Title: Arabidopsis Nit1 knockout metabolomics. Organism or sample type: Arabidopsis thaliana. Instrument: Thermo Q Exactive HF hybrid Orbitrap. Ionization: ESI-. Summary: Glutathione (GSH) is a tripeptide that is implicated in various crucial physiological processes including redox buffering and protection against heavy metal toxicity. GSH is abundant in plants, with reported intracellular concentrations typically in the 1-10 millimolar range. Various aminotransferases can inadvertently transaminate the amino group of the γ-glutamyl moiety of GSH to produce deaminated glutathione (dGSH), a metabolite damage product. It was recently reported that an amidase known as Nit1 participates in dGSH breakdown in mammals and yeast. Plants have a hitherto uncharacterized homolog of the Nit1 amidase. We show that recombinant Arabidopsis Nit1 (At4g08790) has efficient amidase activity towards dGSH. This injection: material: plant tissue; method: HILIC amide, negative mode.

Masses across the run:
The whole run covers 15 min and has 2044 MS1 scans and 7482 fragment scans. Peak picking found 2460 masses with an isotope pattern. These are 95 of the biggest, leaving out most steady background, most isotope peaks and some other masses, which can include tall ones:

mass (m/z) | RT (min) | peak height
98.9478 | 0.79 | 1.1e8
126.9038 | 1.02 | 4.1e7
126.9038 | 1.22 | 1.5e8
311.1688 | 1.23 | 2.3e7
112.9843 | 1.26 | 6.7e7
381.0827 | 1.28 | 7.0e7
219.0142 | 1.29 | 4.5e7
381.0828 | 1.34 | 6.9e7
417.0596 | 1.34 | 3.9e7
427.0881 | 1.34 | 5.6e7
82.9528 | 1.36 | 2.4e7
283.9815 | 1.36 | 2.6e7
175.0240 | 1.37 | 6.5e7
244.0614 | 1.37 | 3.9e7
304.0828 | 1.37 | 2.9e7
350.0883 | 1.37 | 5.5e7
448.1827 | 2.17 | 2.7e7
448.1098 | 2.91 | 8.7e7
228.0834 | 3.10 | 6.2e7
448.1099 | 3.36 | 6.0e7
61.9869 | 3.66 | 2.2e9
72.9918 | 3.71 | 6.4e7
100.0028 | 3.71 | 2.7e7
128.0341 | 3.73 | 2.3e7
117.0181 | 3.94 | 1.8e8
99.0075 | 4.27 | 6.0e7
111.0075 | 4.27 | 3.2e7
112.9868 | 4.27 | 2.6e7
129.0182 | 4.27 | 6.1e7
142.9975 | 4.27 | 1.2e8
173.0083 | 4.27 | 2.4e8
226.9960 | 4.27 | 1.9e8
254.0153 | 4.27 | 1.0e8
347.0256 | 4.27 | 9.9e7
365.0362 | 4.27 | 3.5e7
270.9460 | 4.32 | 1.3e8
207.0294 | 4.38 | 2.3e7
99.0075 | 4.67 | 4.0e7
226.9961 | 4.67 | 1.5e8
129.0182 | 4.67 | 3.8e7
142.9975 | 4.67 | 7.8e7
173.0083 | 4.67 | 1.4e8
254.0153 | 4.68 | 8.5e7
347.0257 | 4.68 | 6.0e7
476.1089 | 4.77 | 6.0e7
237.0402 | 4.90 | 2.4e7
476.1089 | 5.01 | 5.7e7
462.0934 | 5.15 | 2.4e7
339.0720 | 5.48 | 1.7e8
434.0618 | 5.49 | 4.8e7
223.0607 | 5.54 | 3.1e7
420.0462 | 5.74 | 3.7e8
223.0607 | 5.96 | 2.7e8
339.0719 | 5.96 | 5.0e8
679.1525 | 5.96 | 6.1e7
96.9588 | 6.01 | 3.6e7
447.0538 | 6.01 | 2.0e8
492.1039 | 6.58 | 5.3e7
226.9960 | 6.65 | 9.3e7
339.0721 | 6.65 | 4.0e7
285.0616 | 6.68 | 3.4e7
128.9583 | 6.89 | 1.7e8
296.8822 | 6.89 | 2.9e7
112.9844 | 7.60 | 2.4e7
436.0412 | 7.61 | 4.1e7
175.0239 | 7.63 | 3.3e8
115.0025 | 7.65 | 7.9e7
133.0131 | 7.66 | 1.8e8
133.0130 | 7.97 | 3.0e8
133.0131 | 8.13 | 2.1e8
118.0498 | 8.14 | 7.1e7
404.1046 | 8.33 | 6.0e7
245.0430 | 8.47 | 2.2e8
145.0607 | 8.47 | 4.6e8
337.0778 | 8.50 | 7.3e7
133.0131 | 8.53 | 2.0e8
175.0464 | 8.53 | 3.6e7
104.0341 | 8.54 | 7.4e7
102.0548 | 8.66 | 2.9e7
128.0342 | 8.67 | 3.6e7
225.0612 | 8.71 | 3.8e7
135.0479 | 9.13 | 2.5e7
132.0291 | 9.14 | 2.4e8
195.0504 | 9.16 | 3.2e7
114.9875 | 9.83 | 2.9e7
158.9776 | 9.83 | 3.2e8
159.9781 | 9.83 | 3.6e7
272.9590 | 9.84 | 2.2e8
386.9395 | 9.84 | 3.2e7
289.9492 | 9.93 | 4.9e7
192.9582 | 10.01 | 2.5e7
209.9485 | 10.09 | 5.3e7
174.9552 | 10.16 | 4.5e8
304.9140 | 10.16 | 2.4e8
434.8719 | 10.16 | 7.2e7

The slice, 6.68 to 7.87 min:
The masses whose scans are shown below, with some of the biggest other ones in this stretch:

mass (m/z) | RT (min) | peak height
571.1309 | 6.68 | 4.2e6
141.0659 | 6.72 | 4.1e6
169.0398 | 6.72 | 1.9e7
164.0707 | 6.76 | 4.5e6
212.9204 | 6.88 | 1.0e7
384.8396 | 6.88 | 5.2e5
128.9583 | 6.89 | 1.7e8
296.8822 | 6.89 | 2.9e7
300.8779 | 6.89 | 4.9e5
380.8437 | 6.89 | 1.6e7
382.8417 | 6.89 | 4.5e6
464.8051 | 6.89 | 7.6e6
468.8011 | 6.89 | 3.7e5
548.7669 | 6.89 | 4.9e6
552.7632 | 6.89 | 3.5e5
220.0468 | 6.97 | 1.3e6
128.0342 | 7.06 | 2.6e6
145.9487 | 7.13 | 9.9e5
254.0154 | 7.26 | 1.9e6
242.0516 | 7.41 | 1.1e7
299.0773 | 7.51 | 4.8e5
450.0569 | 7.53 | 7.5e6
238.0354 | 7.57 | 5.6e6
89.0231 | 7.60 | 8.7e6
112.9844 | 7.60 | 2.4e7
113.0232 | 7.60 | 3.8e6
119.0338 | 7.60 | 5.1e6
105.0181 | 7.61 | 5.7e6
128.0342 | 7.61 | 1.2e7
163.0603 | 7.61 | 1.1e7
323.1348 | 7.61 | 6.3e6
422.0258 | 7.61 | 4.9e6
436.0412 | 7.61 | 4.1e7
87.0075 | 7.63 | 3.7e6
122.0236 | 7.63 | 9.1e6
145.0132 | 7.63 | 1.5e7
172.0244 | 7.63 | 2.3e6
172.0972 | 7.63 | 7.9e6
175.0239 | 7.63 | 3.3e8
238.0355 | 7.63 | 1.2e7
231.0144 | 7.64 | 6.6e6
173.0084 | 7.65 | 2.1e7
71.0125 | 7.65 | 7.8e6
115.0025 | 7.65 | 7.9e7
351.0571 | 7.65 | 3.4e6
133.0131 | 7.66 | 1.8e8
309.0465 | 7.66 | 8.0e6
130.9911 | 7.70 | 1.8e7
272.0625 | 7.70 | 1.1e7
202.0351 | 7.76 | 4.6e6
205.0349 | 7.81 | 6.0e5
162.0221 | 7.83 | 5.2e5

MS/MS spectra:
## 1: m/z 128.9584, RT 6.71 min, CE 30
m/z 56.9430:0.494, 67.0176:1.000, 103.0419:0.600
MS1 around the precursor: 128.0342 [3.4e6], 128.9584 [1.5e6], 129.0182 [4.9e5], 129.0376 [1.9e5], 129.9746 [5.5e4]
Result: Best ion formula, uncertain: C3HN2S2-.

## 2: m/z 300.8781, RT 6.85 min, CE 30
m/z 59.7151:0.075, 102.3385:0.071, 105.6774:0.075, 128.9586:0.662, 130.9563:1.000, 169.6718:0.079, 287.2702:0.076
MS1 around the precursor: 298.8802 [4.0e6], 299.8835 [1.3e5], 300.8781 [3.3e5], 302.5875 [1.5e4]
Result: Likely inorganic or metal-containing ion. A better scan would help confirm this.

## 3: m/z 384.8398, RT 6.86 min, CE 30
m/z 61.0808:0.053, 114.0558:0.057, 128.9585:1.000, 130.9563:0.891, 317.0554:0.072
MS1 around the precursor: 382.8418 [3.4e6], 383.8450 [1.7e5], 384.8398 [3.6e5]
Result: Likely inorganic or metal-containing ion.

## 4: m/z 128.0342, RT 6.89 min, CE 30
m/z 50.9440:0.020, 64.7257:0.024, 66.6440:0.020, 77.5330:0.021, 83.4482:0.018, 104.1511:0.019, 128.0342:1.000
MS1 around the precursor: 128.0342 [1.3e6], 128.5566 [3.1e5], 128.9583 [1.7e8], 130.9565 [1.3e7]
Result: Composition C5H6NO3-; not identified further. A better scan would help confirm this.

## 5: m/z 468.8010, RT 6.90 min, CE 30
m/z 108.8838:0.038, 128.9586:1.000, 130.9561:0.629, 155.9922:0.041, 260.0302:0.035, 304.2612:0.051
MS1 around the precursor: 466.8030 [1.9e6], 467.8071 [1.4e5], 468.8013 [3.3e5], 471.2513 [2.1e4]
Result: Likely inorganic or metal-containing ion. A better scan would help confirm this.

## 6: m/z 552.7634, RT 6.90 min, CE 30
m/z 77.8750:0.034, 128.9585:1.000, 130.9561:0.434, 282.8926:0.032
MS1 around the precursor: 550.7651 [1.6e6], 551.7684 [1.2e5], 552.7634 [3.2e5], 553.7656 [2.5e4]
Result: Likely inorganic or metal-containing ion.

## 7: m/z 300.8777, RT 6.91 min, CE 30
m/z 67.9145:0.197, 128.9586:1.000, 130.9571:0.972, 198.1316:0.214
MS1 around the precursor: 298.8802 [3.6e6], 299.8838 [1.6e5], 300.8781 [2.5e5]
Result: Likely inorganic or metal-containing ion.

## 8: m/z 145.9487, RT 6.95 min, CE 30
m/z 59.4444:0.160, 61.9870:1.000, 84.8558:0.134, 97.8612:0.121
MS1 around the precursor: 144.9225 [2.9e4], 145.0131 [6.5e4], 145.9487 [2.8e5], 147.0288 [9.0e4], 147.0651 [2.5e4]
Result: Likely inorganic or metal-containing ion.

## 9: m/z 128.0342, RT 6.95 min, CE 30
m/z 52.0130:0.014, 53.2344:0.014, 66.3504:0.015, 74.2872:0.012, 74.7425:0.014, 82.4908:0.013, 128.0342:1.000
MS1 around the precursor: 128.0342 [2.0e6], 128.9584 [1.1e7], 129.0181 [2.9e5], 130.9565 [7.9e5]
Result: Best ion formula, uncertain: C5H6NO3-. A better scan would help confirm this.

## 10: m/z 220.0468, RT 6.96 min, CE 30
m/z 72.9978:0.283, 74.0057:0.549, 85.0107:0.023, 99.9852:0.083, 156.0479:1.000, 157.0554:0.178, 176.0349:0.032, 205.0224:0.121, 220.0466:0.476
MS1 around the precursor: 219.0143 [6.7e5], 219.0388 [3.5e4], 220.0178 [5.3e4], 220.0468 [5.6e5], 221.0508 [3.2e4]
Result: Best ion formula, uncertain: C8H14NO2S2-.
Annotated peaks: 74.0057 = C2H4NS- | 99.9852 = C3H2NOS- | 156.0479 = C7H10NOS- (loss of CH4OS) | 220.0466 = C8H14NO2S2- precursor

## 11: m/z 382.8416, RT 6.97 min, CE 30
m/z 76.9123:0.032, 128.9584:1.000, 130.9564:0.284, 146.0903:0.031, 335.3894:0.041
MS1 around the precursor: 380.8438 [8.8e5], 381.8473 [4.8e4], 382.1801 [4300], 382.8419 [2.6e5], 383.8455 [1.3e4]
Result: Likely inorganic or metal-containing ion.

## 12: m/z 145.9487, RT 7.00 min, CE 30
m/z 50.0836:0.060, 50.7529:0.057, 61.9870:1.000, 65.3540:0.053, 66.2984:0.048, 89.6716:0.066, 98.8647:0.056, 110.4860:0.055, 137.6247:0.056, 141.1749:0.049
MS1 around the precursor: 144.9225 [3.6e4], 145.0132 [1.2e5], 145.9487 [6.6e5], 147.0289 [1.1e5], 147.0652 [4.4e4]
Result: Likely inorganic or metal-containing ion. A better scan would help confirm this.

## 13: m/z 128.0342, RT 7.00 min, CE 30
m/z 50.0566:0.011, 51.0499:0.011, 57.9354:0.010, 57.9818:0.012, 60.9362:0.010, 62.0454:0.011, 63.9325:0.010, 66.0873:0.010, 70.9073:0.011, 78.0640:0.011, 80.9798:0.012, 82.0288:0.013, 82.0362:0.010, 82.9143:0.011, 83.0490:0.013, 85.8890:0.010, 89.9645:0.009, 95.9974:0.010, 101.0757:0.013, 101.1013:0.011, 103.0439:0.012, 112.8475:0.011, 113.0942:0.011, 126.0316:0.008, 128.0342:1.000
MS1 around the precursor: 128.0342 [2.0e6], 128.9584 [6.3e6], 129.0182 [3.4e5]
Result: Best ion formula, uncertain: C5H6NO3-. A better scan would help confirm this.

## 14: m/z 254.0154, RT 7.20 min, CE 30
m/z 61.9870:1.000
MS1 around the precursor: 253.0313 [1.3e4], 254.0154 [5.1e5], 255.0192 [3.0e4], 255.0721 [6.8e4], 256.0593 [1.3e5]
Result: Likely inorganic or metal-containing ion.

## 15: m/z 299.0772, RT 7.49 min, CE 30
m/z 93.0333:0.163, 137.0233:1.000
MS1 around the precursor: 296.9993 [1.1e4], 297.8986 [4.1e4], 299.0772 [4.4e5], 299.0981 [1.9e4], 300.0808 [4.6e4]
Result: C13H15O8-; most likely C13H16O8 as [M-H]-. No structure assigned.
Annotated peaks: 93.0333 = C6H5O- | 137.0233 = C7H5O3-
Structure candidates for C13H16O8 [M-H]-, most likely first: O=C(O)c1ccccc1OC1OC(O)C(O)C(O)C1CO (6%) | O=C(O)c1cccc(OC2OC(CO)C(O)C(O)C2O)c1 (6%) | Benzoic acid + 1O, O-Hex, O=C(O)c1ccc(OC2OC(CO)C(O)C(O)C2O)cc1 (5%) | glucosyl salicylate, O=C(OC1OC(CO)C(O)C(O)C1O)c1ccccc1O (3%) | something else (80%)

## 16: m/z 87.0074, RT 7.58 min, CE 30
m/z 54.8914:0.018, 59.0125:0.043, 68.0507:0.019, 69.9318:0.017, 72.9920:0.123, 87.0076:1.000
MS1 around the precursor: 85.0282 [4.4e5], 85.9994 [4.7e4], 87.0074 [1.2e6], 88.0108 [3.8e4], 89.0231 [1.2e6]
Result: Losses from the precursor: CO to 59.0125. Fragments with one fitting formula: 72.9920 C2HO3-, 59.0125 C2H3O2-. No confident formula. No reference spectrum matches.

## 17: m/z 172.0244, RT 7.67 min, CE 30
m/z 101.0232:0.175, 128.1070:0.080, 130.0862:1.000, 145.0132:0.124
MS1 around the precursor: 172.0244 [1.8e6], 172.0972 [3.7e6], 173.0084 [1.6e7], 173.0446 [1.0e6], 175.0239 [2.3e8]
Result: Fragments with one fitting formula: 101.0232 C4H5O3-. No confident formula. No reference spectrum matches. The spectrum may be mixed.

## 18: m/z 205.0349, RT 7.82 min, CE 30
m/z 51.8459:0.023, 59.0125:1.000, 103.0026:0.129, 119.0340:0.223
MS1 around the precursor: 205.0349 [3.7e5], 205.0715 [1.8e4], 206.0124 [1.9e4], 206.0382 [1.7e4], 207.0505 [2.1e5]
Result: C7H9O7-; most likely C7H10O7 as [M-H]-. No structure assigned.
Annotated peaks: 59.0125 = C2H3O2- | 103.0026 = C3H3O4- | 119.0340 = C4H7O4- (loss of C3H2O3)

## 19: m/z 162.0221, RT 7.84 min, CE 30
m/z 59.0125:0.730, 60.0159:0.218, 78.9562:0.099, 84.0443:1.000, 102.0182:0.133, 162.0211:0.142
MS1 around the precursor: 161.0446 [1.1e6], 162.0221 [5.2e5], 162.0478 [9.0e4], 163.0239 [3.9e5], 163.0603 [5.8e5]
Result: Fragments with one fitting formula: 102.0182 C3H4NO3-, 84.0443 C4H6NO-, 59.0125 C2H3O2-. No confident formula. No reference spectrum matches.

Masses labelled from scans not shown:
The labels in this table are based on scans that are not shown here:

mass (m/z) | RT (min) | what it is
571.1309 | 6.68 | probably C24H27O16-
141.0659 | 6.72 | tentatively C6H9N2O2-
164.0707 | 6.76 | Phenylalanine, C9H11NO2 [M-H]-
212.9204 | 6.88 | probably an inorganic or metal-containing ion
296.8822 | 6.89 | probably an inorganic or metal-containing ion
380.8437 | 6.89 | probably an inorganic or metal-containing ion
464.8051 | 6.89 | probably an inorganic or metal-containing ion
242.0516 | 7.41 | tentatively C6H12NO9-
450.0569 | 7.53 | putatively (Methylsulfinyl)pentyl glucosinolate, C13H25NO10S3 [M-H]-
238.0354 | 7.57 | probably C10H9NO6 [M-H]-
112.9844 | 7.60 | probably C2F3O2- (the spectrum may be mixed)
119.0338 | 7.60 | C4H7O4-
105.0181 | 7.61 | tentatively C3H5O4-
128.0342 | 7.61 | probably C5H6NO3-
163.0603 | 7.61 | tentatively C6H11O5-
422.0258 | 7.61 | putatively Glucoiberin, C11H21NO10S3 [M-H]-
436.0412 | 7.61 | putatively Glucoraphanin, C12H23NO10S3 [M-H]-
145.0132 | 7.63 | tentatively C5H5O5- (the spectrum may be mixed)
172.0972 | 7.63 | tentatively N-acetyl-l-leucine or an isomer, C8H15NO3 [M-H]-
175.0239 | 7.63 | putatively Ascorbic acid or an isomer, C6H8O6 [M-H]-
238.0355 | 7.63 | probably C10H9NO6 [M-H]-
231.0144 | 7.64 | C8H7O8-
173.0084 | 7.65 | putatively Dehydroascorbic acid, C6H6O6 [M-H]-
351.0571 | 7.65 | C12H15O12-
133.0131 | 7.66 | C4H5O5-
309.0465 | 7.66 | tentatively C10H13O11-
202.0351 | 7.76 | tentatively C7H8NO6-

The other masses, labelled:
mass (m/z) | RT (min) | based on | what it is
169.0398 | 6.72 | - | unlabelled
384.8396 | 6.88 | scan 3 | probably an inorganic or metal-containing ion
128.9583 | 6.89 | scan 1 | tentatively C3HN2S2-
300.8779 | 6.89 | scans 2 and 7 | probably an inorganic or metal-containing ion
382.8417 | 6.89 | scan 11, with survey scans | probably an isotope peak of 380.8437
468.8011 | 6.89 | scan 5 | probably an inorganic or metal-containing ion
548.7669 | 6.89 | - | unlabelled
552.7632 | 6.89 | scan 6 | probably an inorganic or metal-containing ion
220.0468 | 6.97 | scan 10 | tentatively C8H14NO2S2-
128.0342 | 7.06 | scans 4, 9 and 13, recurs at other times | probably C5H6NO3- (perhaps background, or a peak's tail)
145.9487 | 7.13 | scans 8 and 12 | probably an inorganic or metal-containing ion
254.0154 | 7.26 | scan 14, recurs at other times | probably an inorganic or metal-containing ion (perhaps background, or a peak's tail)
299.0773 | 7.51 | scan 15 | probably C13H16O8 [M-H]-
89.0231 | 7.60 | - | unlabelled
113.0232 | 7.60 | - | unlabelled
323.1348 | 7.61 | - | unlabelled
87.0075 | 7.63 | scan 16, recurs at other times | unlabelled (perhaps background, or a peak's tail)
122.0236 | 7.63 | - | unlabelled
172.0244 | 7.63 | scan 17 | unlabelled
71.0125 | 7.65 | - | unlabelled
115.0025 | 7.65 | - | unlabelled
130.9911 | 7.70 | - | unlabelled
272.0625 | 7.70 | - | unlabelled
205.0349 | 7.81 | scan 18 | probably C7H10O7 [M-H]-
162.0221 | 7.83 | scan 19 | unlabelled